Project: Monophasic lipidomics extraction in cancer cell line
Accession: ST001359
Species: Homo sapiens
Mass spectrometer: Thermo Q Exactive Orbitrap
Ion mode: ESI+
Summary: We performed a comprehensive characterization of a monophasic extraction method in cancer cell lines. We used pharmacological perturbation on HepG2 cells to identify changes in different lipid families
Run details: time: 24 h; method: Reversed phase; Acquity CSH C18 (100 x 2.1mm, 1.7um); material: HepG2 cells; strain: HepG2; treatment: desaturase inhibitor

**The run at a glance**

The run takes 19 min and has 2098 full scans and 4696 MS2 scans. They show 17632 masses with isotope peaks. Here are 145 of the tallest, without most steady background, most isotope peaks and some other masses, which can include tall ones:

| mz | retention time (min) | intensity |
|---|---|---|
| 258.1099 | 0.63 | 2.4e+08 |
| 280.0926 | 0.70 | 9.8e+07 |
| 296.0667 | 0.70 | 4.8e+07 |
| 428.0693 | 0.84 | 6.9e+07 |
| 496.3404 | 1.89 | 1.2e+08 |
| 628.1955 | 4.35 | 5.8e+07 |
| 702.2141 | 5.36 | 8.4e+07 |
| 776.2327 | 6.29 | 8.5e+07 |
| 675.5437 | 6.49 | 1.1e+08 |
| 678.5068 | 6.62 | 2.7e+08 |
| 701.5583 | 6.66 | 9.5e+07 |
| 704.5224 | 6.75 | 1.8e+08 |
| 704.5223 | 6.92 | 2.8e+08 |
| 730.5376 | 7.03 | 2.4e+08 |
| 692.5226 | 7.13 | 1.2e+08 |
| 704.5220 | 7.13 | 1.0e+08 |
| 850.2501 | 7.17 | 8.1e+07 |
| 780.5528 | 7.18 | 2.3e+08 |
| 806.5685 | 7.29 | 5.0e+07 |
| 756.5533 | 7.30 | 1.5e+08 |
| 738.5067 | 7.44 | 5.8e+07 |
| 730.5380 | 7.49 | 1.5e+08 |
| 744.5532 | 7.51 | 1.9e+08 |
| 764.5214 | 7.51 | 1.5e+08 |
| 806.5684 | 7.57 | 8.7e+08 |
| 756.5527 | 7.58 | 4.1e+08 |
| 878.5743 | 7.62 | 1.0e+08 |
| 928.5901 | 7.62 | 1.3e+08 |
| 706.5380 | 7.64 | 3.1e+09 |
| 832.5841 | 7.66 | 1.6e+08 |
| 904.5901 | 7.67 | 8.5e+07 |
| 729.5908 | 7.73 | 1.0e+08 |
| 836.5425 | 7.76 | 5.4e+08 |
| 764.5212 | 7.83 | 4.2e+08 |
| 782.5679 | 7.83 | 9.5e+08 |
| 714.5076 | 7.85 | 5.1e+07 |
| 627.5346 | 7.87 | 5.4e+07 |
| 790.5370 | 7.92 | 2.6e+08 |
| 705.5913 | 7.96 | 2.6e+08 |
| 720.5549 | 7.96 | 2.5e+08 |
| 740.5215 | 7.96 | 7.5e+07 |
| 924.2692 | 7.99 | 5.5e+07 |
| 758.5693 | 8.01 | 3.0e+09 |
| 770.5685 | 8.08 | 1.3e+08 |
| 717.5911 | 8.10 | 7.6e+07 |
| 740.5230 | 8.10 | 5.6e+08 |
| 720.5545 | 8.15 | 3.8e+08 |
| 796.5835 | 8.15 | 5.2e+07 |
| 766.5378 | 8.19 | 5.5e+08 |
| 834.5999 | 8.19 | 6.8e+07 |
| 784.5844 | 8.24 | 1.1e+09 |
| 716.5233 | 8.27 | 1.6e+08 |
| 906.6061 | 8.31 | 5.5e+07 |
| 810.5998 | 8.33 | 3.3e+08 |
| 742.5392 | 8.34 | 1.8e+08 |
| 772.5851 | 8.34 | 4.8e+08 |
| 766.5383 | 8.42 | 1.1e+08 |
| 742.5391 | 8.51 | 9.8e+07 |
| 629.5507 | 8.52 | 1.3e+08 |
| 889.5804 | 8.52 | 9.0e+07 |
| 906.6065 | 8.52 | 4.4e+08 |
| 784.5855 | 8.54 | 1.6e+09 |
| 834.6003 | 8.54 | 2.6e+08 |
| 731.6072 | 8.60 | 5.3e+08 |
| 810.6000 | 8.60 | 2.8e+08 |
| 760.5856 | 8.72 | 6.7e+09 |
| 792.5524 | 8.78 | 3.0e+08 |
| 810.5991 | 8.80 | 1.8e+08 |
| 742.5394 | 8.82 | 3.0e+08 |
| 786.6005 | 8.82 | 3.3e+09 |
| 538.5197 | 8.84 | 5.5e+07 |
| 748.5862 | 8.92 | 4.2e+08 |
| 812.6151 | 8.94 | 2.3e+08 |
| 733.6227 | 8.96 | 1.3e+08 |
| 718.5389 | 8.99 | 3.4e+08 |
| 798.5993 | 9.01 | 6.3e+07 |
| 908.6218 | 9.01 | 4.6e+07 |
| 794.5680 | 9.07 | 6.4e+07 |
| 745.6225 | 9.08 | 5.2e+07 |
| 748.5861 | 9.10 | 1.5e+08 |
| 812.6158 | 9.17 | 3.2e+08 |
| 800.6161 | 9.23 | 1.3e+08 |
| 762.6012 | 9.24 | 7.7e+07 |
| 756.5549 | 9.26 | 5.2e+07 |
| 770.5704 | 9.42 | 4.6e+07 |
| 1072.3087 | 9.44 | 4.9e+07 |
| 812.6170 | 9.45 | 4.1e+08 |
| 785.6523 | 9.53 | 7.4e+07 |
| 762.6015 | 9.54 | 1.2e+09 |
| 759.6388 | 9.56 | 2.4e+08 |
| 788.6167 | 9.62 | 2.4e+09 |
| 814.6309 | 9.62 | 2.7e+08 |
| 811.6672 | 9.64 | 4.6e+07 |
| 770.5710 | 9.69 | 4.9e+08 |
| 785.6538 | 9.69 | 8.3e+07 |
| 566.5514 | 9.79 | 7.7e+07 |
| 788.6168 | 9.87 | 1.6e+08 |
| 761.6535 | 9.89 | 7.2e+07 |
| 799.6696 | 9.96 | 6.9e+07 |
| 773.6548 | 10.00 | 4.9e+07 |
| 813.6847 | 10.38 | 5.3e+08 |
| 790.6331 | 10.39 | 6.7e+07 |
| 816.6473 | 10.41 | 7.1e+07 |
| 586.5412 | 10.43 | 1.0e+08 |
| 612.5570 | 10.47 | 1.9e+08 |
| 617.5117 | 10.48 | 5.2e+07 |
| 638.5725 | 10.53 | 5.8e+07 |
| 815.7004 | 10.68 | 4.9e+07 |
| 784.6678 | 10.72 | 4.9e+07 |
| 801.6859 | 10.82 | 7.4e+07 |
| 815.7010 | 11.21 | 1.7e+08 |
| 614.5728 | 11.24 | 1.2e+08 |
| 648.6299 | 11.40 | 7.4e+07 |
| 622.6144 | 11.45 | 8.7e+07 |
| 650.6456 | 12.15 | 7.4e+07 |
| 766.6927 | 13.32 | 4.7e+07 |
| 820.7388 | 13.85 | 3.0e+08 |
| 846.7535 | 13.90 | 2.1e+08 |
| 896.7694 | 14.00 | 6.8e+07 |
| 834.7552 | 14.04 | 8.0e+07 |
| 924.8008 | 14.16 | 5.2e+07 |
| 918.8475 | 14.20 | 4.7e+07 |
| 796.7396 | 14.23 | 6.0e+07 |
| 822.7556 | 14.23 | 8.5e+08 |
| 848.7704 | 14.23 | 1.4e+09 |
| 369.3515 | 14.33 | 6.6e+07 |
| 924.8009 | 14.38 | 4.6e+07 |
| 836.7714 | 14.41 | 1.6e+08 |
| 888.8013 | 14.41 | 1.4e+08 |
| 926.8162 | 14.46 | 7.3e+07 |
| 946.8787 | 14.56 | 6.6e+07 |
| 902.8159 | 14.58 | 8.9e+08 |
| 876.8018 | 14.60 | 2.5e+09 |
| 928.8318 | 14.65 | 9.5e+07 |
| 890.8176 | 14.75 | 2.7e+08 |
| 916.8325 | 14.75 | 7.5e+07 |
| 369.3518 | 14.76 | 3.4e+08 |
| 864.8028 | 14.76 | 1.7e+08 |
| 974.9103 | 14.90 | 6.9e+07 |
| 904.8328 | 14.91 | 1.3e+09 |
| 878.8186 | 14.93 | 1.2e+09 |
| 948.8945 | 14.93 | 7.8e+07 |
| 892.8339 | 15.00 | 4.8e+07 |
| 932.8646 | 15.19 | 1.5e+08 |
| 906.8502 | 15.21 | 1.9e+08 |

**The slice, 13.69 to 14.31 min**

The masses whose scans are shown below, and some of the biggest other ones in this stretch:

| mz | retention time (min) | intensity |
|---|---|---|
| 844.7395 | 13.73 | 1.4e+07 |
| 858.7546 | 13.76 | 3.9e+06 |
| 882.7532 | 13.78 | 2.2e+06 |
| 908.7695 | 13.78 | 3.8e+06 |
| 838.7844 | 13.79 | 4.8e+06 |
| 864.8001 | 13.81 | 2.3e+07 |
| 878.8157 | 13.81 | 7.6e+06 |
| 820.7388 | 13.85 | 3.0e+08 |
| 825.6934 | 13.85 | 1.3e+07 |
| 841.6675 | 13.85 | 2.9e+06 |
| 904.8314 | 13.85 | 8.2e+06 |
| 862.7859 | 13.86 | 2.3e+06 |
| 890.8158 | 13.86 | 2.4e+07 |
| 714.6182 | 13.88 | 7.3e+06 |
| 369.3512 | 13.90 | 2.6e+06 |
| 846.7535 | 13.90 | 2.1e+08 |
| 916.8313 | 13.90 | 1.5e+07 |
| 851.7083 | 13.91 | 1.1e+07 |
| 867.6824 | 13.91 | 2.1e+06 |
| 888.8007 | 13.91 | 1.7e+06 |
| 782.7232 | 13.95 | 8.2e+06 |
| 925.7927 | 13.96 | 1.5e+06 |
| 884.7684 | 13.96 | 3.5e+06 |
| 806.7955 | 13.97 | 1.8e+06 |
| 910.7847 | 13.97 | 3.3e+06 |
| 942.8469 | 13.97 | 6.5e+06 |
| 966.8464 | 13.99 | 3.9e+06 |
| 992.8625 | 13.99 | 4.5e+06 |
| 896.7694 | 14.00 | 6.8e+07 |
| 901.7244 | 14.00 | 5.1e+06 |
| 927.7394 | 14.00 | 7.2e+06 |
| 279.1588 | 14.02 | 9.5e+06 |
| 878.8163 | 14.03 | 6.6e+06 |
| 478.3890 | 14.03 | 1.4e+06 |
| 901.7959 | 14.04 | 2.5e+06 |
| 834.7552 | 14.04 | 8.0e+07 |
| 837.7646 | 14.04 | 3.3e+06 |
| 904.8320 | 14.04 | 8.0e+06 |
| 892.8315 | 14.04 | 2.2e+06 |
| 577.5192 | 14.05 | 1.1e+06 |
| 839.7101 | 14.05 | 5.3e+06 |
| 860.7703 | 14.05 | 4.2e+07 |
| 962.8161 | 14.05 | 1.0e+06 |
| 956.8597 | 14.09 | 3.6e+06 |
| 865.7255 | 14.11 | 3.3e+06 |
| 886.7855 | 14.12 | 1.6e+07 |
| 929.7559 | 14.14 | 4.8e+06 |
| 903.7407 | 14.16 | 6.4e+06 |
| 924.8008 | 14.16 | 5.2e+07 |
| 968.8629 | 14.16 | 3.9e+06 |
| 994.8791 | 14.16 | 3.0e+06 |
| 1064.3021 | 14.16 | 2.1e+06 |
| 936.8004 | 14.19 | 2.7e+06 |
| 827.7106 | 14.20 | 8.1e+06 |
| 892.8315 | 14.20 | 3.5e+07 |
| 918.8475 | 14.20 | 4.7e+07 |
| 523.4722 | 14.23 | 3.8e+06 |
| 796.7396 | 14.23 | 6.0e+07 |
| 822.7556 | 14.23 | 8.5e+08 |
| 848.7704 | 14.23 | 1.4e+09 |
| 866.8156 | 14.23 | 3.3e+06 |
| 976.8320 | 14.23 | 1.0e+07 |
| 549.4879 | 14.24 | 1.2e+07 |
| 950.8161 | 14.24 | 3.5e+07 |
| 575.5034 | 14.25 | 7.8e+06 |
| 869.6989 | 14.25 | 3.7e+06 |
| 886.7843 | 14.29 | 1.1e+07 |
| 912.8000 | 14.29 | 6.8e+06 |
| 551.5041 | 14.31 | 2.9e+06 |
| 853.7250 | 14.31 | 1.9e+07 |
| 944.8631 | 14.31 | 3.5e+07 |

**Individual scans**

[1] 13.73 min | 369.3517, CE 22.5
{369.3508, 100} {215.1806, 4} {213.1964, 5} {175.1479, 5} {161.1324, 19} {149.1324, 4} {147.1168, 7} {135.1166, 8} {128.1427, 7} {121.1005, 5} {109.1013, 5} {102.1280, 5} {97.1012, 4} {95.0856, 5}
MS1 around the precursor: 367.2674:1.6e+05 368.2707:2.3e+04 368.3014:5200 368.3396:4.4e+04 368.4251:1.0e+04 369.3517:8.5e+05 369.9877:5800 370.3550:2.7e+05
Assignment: [M+H-H2O]+ of C27H46O; a weak lead is Cholesterol, CC(C)CCCC(C)C1CCC2C3CC=C4CC(O)CCC4(C)C3CCC12C or something close to it.
Candidates, with the chance of each:
  Cholesterol, CC(C)CCCC(C)C1CCC2C3CC=C4CC(O)CCC4(C)C3CCC12C as [M+H-H2O]+ 0.16
  5-beta-cholestan-3-beta,6-beta-diol, CC(C)CCCC(C)C1CCC2C3CC(O)C4CC(O)CCC4(C)C3CCC12C as [M+H-2H2O]+ 0.07
  5alpha-Hydroxycholesterol, CC(C)CCCC(C)C1CCC2C3CCC4(O)CC(O)CCC4(C)C3CCC12C as [M+H-2H2O]+ 0.05
  CCCCCCC(C)C1CCC2C3CC=C4CC(O)CCC4(C)C3CCC12C as [M+H-H2O]+ 0.04
  5beta-cholestane-3alpha,7alpha-diol, CC(C)CCCC(C)C1CCC2C3C(O)CC4CC(O)CCC4(C)C3CCC12C as [M+H-2H2O]+ 0.04
  none of these 0.64
Annotated peaks:
  m/z 95.0856 C7H11+
  m/z 97.1012 C7H13+
  m/z 109.1013 C8H13+
  m/z 121.1005 C9H13+
  m/z 135.1166 C10H15+
  m/z 147.1168 C11H15+
  m/z 149.1324 C11H17+
  m/z 161.1324 C12H17+
  m/z 175.1479 C13H19+ (C14H26 lost)
  m/z 215.1806 C16H23+ (C11H22 lost)
  m/z 369.3508 C27H45+ precursor

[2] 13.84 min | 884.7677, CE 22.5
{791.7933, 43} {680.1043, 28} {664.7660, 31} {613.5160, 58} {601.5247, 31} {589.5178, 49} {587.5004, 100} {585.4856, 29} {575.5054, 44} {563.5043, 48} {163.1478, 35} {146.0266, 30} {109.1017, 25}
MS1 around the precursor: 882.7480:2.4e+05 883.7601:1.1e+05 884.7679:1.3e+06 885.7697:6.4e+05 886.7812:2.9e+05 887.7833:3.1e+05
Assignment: Composition C56H102NO6+; not identified further.
Annotated peaks:
  m/z 109.1017 C8H13+
  m/z 163.1478 C12H19+
  m/z 563.5043 C36H67O4+
  m/z 575.5054 C37H67O4+
  m/z 585.4856 C38H65O4+
  m/z 587.5004 C38H67O4+
  m/z 589.5178 C38H69O4+
  m/z 613.5160 C40H69O4+

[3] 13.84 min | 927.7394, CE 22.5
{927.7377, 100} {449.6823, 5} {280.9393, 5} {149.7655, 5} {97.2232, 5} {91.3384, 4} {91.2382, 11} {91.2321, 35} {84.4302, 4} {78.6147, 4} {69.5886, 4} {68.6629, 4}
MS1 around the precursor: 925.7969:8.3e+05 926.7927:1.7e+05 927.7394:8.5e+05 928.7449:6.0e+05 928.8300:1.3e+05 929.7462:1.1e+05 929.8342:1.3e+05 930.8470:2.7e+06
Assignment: Composition C59H100NaO6+; not identified further. A better scan would help confirm this.

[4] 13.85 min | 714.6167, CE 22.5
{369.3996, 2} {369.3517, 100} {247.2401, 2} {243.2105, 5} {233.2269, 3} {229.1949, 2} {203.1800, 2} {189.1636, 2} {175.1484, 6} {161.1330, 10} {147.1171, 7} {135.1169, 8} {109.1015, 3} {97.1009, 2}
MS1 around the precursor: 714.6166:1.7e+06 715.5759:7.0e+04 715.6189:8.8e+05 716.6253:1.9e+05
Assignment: Fragments are those of a cholesteryl ester. Mass fits CE 22:6, C49H76O2, as [M+NH4]+.
Annotated peaks:
  m/z 135.1169 C10H15+
  m/z 147.1171 C11H15+
  m/z 161.1330 C12H17+
  m/z 175.1484 C13H19+
  m/z 243.2105 C18H27+
  m/z 369.3517 C27H45+

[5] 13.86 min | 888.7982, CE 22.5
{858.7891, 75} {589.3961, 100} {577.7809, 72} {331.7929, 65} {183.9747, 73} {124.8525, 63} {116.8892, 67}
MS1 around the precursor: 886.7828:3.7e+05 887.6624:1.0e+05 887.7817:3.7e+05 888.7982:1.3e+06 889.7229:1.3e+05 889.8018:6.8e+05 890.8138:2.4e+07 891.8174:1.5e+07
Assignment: Tentative composition C56H106NO6+. A better scan would help confirm this. Some main peaks are unassigned, so the spectrum may be mixed.

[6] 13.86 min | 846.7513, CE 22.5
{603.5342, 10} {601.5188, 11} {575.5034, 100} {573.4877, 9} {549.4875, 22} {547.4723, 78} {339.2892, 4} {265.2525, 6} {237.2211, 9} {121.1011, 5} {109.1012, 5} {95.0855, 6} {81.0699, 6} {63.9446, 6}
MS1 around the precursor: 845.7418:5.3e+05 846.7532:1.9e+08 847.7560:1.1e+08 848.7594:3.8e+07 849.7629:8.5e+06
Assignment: Level 3: TG 50:3 | C53H96O6 | [M+NH4]+.
Annotated peaks:
  m/z 81.0699 C6H9+
  m/z 95.0855 C7H11+
  m/z 109.1012 C8H13+
  m/z 121.1011 C9H13+
  m/z 237.2211 C16H29O+
  m/z 265.2525 C18H33O+
  m/z 339.2892 C21H39O3+
  m/z 547.4723 C35H63O4+
  m/z 549.4875 C35H65O4+
  m/z 573.4877 C37H65O4+
  m/z 575.5034 C37H67O4+
  m/z 601.5188 C39H69O4+
  m/z 603.5342 C39H71O4+

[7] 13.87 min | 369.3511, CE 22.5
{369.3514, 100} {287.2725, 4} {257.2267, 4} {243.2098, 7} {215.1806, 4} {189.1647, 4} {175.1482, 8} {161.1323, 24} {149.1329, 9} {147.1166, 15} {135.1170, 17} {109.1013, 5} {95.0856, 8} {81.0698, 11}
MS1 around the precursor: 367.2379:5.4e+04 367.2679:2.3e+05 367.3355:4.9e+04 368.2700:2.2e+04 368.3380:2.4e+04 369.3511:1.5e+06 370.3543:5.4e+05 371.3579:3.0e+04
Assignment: Composition C27H45+; not identified further.
Annotated peaks:
  m/z 81.0698 C6H9+
  m/z 95.0856 C7H11+
  m/z 109.1013 C8H13+
  m/z 135.1170 C10H15+
  m/z 147.1166 C11H15+
  m/z 149.1329 C11H17+
  m/z 161.1323 C12H17+
  m/z 175.1482 C13H19+ (C14H26 lost)
  m/z 189.1647 C14H21+ (C13H24 lost)
  m/z 215.1806 C16H23+ (C11H22 lost)
  m/z 243.2098 C18H27+ (C9H18 lost)
  m/z 257.2267 C19H29+ (C8H16 lost)
  m/z 287.2725 C21H35+ (C6H10 lost)
  m/z 369.3514 C27H45+ precursor

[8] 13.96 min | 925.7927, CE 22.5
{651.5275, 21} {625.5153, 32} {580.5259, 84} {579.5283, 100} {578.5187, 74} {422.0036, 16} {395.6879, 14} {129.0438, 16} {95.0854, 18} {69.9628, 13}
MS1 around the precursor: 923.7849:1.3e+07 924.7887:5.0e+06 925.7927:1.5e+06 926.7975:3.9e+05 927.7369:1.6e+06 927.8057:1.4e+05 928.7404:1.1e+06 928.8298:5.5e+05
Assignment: Tentative composition C58H105N2O6+. This ion alone may not settle the call.
Annotated peaks:
  m/z 95.0854 C7H11+
  m/z 129.0438 C8H5N2+
  m/z 578.5187 C39H66N2O+•
  m/z 579.5283 C39H67N2O+
  m/z 651.5275 C38H71N2O6+

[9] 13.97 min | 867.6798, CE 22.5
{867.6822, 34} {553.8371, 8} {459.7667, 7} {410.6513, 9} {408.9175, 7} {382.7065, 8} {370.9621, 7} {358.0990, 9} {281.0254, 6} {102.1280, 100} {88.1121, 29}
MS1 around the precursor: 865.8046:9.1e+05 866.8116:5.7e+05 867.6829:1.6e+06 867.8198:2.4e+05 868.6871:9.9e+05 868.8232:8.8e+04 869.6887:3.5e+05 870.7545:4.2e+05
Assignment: Elutes with scan 6, and together they fit one molecule, C53H96O6, as [M+NH4]+ there and [M+K]+ here. The ion is then C53H96KO6+.

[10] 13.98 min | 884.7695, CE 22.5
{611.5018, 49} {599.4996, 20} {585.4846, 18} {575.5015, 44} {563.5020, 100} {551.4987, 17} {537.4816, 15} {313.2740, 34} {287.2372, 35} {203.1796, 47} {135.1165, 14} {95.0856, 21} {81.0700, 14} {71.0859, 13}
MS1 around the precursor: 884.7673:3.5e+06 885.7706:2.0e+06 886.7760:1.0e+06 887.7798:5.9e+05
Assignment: triacylglycerol; TG 53:5; C56H98O6; [M+NH4]+.
Annotated peaks:
  m/z 71.0859 C5H11+
  m/z 81.0700 C6H9+
  m/z 95.0856 C7H11+
  m/z 135.1165 C10H15+
  m/z 203.1796 C15H23+
  m/z 287.2372 C20H31O+
  m/z 313.2740 C19H37O3+
  m/z 563.5020 C36H67O4+
  m/z 575.5015 C37H67O4+
  m/z 585.4846 C38H65O4+
  m/z 599.4996 C39H67O4+
  m/z 611.5018 C40H67O4+

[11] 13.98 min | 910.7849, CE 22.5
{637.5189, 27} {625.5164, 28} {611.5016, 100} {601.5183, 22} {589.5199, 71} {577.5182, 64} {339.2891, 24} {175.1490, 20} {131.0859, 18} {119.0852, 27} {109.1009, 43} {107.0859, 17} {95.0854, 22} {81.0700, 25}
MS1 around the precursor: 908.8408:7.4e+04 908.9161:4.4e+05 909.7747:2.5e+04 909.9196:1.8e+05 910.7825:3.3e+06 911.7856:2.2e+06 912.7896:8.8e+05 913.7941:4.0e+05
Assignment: triacylglycerol; TG 55:6; C58H100O6; [M+NH4]+.
Annotated peaks:
  m/z 81.0700 C6H9+
  m/z 95.0854 C7H11+
  m/z 107.0859 C8H11+
  m/z 109.1009 C8H13+
  m/z 119.0852 C9H11+
  m/z 131.0859 C10H11+
  m/z 175.1490 C13H19+
  m/z 339.2891 C21H39O3+
  m/z 577.5182 C37H69O4+
  m/z 589.5199 C38H69O4+
  m/z 601.5183 C39H69O4+
  m/z 611.5016 C40H67O4+
  m/z 625.5164 C41H69O4+
  m/z 637.5189 C42H69O4+

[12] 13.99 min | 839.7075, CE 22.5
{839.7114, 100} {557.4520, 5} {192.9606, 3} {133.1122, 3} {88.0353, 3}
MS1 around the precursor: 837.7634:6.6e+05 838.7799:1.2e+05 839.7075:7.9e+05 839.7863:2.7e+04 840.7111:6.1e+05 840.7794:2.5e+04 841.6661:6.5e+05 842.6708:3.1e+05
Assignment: Composition C52H96NaO6+; not identified further. This ion alone may not settle the call.

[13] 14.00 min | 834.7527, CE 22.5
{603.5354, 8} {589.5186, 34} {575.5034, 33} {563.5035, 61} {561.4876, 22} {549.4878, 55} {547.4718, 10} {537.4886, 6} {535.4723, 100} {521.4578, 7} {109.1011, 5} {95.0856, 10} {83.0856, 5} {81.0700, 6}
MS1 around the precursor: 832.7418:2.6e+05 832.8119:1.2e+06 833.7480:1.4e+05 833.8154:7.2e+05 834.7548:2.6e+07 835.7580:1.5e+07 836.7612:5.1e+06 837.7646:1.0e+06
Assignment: Lipid: TG 49:2 (C52H96O6, [M+NH4]+).
Annotated peaks:
  m/z 81.0700 C6H9+
  m/z 83.0856 C6H11+
  m/z 95.0856 C7H11+
  m/z 109.1011 C8H13+
  m/z 521.4578 C33H61O4+
  m/z 535.4723 C34H63O4+
  m/z 537.4886 C34H65O4+
  m/z 547.4718 C35H63O4+
  m/z 549.4878 C35H65O4+
  m/z 561.4876 C36H65O4+
  m/z 563.5035 C36H67O4+
  m/z 575.5034 C37H67O4+
  m/z 589.5186 C38H69O4+
  m/z 603.5354 C39H71O4+

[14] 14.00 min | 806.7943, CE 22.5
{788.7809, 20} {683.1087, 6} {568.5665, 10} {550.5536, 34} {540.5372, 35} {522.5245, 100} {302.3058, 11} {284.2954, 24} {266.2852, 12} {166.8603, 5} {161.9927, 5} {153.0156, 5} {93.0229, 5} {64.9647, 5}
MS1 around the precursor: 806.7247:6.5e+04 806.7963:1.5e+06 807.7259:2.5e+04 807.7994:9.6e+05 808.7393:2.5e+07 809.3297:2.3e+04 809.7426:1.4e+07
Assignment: Tentative composition C52H104NO4+.
Annotated peaks:
  m/z 266.2852 C18H36N+
  m/z 284.2954 C18H38NO+
  m/z 302.3058 C18H40NO2+
  m/z 522.5245 C34H68NO2+
  m/z 540.5372 C34H70NO3+
  m/z 550.5536 C36H72NO2+
  m/z 568.5665 C36H74NO3+
  m/z 788.7809 C52H102NO3+ (H2O lost)

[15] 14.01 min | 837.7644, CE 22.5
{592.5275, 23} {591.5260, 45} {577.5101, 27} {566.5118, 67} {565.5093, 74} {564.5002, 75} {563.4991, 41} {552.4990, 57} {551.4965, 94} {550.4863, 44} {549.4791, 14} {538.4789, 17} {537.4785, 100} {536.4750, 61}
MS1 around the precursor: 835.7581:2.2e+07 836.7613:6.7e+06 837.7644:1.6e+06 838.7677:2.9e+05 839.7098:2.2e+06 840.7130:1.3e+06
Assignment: Composition C51H101N2O6+; not identified further. This ion alone may not settle the call.
Annotated peaks:
  m/z 550.4863 C34H64NO4+
  m/z 552.4990 C34H66NO4+
  m/z 563.4991 C31H67N2O6+
  m/z 564.5002 C35H66NO4+
  m/z 566.5118 C35H68NO4+
  m/z 592.5275 C37H70NO4+

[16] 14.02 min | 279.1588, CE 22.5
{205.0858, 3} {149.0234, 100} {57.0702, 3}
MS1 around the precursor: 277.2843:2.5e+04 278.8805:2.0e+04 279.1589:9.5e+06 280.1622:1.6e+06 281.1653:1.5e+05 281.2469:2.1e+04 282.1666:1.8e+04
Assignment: Likely formula C16H22O4 ([M+H]+, ion C16H23O4+).
Candidates for C16H22O4 [M+H]+, with the chance of each:
  Dibutyl phthalate, CCCCOC(=O)c1ccccc1C(=O)OCCCC 0.44
  Diisobutyl phthalate, CC(C)COC(=O)c1ccccc1C(=O)OCC(C)C 0.09
  Butyl isobutyl phthalate, CCCCOC(=O)c1ccccc1C(=O)OCC(C)C 0.05
  Octyl hydrogen phthalate, CCCCCCCCOC(=O)c1ccccc1C(=O)O 0.05
  none of these 0.37
Annotated peaks:
  m/z 149.0234 C8H5O3+ (C8H18O lost)

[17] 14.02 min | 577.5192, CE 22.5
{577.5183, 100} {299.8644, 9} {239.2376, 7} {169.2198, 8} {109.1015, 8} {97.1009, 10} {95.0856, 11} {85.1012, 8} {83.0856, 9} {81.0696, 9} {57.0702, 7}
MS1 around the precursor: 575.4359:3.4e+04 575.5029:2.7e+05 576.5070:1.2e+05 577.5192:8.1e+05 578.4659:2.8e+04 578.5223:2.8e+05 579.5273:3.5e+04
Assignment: Likely formula C37H70O5 ([M+H-H2O]+, ion C37H69O4+). Class: Glycerolipids.
Annotated peaks:
  m/z 57.0702 C4H9+
  m/z 81.0696 C6H9+
  m/z 83.0856 C6H11+
  m/z 85.1012 C6H13+
  m/z 95.0856 C7H11+
  m/z 97.1009 C7H13+
  m/z 109.1015 C8H13+
  m/z 239.2376 C16H31O+
  m/z 577.5183 C37H69O4+ precursor

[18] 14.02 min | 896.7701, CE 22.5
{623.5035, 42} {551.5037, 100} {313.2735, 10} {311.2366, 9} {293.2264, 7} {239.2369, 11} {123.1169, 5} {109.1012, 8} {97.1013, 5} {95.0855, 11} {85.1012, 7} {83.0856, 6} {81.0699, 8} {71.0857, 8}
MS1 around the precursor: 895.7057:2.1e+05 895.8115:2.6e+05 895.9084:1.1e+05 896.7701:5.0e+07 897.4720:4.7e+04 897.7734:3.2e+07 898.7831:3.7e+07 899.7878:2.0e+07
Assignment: Level 3: TG 54:6 | C57H98O6 | [M+NH4]+.
Annotated peaks:
  m/z 71.0857 C5H11+
  m/z 81.0699 C6H9+
  m/z 83.0856 C6H11+
  m/z 85.1012 C6H13+
  m/z 95.0855 C7H11+
  m/z 97.1013 C7H13+
  m/z 109.1012 C8H13+
  m/z 123.1169 C9H15+
  m/z 239.2369 C16H31O+
  m/z 293.2264 C22H29+
  m/z 311.2366 C22H31O+
  m/z 313.2735 C19H37O3+
  m/z 551.5037 C35H67O4+
  m/z 623.5035 C41H67O4+

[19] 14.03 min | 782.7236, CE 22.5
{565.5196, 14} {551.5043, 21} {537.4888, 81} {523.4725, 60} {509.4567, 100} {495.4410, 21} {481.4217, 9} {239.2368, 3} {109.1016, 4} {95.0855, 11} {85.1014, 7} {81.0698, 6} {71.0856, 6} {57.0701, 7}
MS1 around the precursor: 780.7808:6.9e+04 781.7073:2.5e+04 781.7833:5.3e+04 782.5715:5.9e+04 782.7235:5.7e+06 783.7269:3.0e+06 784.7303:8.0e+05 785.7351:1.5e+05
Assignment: Level 3: TG 45:0 | C48H92O6 | [M+NH4]+.
Annotated peaks:
  m/z 57.0701 C4H9+
  m/z 71.0856 C5H11+
  m/z 81.0698 C6H9+
  m/z 85.1014 C6H13+
  m/z 95.0855 C7H11+
  m/z 495.4410 C31H59O4+
  m/z 509.4567 C32H61O4+
  m/z 523.4725 C33H63O4+
  m/z 537.4888 C34H65O4+
  m/z 551.5043 C35H67O4+
  m/z 565.5196 C36H69O4+

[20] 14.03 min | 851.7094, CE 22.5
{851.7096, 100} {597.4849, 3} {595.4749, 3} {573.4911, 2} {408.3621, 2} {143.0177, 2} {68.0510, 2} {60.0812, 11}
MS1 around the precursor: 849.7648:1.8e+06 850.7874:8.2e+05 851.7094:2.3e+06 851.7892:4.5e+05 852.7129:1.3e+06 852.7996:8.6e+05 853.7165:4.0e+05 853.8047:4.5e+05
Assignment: Elutes with scan 6, and the two masses fit one molecule, C53H96O6, as [M+NH4]+ there and [M+Na]+ here. That would make the ion C53H96NaO6+.

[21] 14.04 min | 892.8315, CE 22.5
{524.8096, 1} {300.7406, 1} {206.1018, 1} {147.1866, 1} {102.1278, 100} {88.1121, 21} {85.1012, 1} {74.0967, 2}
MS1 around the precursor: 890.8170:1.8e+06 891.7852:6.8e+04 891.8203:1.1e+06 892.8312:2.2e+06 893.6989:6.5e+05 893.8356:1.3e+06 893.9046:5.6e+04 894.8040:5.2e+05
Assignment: Tentative composition C56H110NO6+.

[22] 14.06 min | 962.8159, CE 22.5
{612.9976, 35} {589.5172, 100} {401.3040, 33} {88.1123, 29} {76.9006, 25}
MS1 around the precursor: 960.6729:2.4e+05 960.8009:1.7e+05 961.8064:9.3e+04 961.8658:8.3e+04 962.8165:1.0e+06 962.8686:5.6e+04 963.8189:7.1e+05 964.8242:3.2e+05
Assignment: Tentative composition C62H108NO6+.
Annotated peaks:
  m/z 401.3040 C26H41O3+
  m/z 589.5172 C38H69O4+

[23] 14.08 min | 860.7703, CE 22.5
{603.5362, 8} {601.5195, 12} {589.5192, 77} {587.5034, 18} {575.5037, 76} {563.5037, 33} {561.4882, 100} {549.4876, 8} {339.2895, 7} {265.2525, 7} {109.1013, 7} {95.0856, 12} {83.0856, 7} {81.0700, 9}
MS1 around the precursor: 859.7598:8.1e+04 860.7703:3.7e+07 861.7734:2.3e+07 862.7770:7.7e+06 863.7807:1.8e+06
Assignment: triacylglycerol; TG 51:3; C54H98O6; [M+NH4]+.
Annotated peaks:
  m/z 81.0700 C6H9+
  m/z 83.0856 C6H11+
  m/z 95.0856 C7H11+
  m/z 109.1013 C8H13+
  m/z 265.2525 C18H33O+
  m/z 339.2895 C21H39O3+
  m/z 549.4876 C35H65O4+
  m/z 561.4882 C36H65O4+
  m/z 563.5037 C36H67O4+
  m/z 575.5037 C37H67O4+
  m/z 587.5034 C38H67O4+
  m/z 589.5192 C38H69O4+
  m/z 601.5195 C39H69O4+
  m/z 603.5362 C39H71O4+

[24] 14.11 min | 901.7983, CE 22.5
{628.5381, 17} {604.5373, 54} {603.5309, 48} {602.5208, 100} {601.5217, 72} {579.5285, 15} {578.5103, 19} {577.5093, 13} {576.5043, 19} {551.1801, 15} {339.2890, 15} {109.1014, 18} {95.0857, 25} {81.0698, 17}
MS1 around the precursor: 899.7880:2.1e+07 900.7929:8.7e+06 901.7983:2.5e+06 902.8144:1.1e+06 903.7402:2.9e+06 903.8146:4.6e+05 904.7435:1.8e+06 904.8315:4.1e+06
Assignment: Tentative composition C56H105N2O6+. This ion alone may not settle the call.
Annotated peaks:
  m/z 81.0698 C6H9+
  m/z 95.0857 C7H11+
  m/z 109.1014 C8H13+
  m/z 339.2890 C21H39O3+
  m/z 577.5093 C36H67NO4+•
  m/z 601.5217 C39H69O4+

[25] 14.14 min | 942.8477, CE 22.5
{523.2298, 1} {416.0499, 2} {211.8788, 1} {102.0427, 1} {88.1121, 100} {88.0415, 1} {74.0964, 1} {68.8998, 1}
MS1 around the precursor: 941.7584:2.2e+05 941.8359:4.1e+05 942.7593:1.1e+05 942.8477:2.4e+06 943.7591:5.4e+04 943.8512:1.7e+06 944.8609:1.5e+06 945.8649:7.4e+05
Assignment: Tentative composition C60H112NO6+.

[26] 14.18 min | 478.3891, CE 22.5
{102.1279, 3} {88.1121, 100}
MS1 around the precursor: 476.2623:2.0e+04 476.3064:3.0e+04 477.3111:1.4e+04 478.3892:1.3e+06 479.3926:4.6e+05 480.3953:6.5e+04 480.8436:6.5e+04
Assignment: Composition C29H52NO4+; not identified further.
Annotated peaks:
  m/z 88.1121 C5H14N+

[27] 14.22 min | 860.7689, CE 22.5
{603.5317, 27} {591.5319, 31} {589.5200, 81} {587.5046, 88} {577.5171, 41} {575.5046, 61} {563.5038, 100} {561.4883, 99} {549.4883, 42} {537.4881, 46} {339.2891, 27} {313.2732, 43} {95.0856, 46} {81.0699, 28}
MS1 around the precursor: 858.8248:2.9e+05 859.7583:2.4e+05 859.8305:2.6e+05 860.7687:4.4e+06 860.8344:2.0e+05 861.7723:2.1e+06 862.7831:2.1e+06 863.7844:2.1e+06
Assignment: Level 3: TG 51:3 | C54H98O6 | [M+NH4]+.
Annotated peaks:
  m/z 81.0699 C6H9+
  m/z 95.0856 C7H11+
  m/z 313.2732 C19H37O3+
  m/z 339.2891 C21H39O3+
  m/z 537.4881 C34H65O4+
  m/z 549.4883 C35H65O4+
  m/z 561.4883 C36H65O4+
  m/z 563.5038 C36H67O4+
  m/z 575.5046 C37H67O4+
  m/z 577.5171 C37H69O4+
  m/z 587.5046 C38H67O4+
  m/z 589.5200 C38H69O4+
  m/z 591.5319 C38H71O4+
  m/z 603.5317 C39H71O4+

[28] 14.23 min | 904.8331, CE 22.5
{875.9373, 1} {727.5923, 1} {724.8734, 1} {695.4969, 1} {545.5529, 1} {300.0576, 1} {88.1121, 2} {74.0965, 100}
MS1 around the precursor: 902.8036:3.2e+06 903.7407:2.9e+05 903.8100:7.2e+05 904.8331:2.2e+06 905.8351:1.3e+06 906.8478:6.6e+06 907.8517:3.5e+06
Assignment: Tentative composition C57H110NO6+.

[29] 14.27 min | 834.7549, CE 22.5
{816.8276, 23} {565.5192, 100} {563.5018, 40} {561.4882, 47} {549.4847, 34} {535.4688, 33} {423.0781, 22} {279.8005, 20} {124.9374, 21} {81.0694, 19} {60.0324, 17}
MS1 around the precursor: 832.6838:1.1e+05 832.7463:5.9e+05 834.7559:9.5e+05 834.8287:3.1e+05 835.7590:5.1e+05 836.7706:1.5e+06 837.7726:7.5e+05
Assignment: [M+NH4]+ of TG 49:2, C52H96O6 (rule-based lipid annotation).
Annotated peaks:
  m/z 81.0694 C6H9+
  m/z 535.4688 C34H63O4+
  m/z 549.4847 C35H65O4+
  m/z 561.4882 C36H65O4+
  m/z 563.5018 C36H67O4+
  m/z 565.5192 C36H69O4+

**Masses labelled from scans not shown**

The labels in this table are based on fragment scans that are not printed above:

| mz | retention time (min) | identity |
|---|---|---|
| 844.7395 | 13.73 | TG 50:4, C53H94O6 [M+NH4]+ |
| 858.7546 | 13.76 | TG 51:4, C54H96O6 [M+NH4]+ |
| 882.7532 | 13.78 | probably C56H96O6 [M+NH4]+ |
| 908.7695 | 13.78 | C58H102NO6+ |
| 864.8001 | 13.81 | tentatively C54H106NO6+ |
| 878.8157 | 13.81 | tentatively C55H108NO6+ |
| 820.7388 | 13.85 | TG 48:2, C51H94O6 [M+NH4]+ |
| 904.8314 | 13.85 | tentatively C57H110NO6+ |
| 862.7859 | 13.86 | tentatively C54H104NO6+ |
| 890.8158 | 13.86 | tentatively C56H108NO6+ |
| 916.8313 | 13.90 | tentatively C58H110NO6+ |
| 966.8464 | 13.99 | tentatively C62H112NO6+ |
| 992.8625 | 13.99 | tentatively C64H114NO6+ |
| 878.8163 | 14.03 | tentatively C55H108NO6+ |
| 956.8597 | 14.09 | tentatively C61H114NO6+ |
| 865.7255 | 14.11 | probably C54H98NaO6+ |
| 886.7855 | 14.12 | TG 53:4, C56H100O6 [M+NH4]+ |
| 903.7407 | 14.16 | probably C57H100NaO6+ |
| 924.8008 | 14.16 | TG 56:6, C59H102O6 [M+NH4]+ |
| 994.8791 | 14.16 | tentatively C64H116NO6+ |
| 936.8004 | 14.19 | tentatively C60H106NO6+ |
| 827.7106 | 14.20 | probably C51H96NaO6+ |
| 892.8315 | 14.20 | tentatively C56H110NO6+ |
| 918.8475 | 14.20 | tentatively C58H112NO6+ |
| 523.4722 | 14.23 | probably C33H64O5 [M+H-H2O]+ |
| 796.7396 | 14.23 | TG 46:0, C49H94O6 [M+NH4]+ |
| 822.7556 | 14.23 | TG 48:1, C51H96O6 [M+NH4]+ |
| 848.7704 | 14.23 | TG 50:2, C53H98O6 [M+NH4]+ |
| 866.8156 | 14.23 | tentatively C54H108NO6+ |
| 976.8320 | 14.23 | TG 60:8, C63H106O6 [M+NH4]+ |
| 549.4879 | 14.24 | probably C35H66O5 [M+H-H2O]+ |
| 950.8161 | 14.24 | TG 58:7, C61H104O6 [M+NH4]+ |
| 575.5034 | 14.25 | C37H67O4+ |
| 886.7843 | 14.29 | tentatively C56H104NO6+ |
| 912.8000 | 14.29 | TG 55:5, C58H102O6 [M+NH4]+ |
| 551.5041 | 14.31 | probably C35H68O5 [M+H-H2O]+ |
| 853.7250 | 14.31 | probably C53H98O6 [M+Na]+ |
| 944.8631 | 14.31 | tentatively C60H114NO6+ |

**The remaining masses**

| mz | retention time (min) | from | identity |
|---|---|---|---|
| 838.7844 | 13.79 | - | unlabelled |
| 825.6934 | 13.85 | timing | probably [M+Na]+ of the molecule that gives 820.7388 (TG 48:2) |
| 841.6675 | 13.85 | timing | probably [M+K]+ of the molecule that gives 820.7388 (TG 48:2) |
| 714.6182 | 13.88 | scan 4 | CE 22:6, C49H76O2 [M+NH4]+ |
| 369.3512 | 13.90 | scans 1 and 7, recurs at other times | tentatively Cholesterol or an isomer, C27H46O [M+H-H2O]+ (perhaps background, or a peak's tail) |
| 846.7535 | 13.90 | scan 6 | TG 50:3, C53H96O6 [M+NH4]+ |
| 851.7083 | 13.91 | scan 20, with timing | probably [M+Na]+ of the molecule that gives 846.7535 (TG 50:3) |
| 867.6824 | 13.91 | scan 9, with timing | probably [M+K]+ of the molecule that gives 846.7535 (TG 50:3) |
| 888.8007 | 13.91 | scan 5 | tentatively C56H106NO6+ (the spectrum may be mixed) |
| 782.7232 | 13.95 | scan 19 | TG 45:0, C48H92O6 [M+NH4]+ |
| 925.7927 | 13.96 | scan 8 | tentatively C58H105N2O6+ |
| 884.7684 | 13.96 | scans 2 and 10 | TG 53:5, C56H98O6 [M+NH4]+ |
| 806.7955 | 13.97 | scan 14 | tentatively C52H104NO4+ |
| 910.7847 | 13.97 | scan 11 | TG 55:6, C58H100O6 [M+NH4]+ |
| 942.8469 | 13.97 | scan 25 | tentatively C60H112NO6+ |
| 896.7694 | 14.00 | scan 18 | TG 54:6, C57H98O6 [M+NH4]+ |
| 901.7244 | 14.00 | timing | probably [M+Na]+ of the molecule that gives 896.7694 (TG 54:6) |
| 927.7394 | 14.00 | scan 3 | probably C59H100NaO6+ |
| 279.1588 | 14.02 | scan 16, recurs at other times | probably C16H22O4 [M+H]+ (perhaps background, or a peak's tail) |
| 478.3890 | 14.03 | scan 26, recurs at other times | C29H52NO4+ (perhaps background, or a peak's tail) |
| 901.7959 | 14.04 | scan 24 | tentatively C56H105N2O6+ |
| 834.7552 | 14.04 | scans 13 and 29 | TG 49:2, C52H96O6 [M+NH4]+ |
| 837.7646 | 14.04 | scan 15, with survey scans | probably an isotope peak of 834.7552, and not the ion that its scan alone suggests |
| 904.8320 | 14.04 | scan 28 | tentatively C57H110NO6+ |
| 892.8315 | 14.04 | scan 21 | tentatively C56H110NO6+ |
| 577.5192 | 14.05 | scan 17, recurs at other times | probably C37H70O5 [M+H-H2O]+ (perhaps background, or a peak's tail) |
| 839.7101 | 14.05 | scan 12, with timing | probably [M+Na]+ of the molecule that gives 834.7552 (TG 49:2) |
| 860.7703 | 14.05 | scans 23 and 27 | TG 51:3, C54H98O6 [M+NH4]+ |
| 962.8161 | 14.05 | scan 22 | tentatively C62H108NO6+ |
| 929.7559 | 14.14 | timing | probably [M+Na]+ of the molecule that gives 924.8008 (TG 56:6) |
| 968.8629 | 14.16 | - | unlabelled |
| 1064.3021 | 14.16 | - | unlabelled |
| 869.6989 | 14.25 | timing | probably [M+K]+ of the molecule that gives 848.7704 (TG 50:2) |

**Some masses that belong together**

- At 13.85 min, 3 masses probably come from one molecule, TG 48:2 (C51H94O6): 820.7388 [M+NH4]+, 825.6934 [M+Na]+ and 841.6675 [M+K]+.
- At 13.90 min, 3 masses probably come from one molecule, TG 50:3 (C53H96O6): 846.7535 [M+NH4]+, 851.7083 [M+Na]+ and 867.6824 [M+K]+.
- At 14.00 min, 2 masses probably come from one molecule, TG 54:6 (C57H98O6): 896.7694 [M+NH4]+ and 901.7244 [M+Na]+.
- At 14.04 min, 2 masses probably come from one molecule, TG 49:2 (C52H96O6): 834.7552 [M+NH4]+ and 839.7101 [M+Na]+.
- At 14.16 min, 2 masses probably come from one molecule, TG 56:6 (C59H102O6): 924.8008 [M+NH4]+ and 929.7559 [M+Na]+.
- At 14.23 min, 2 masses probably come from one molecule, TG 50:2 (C53H98O6): 848.7704 [M+NH4]+ and 869.6989 [M+K]+.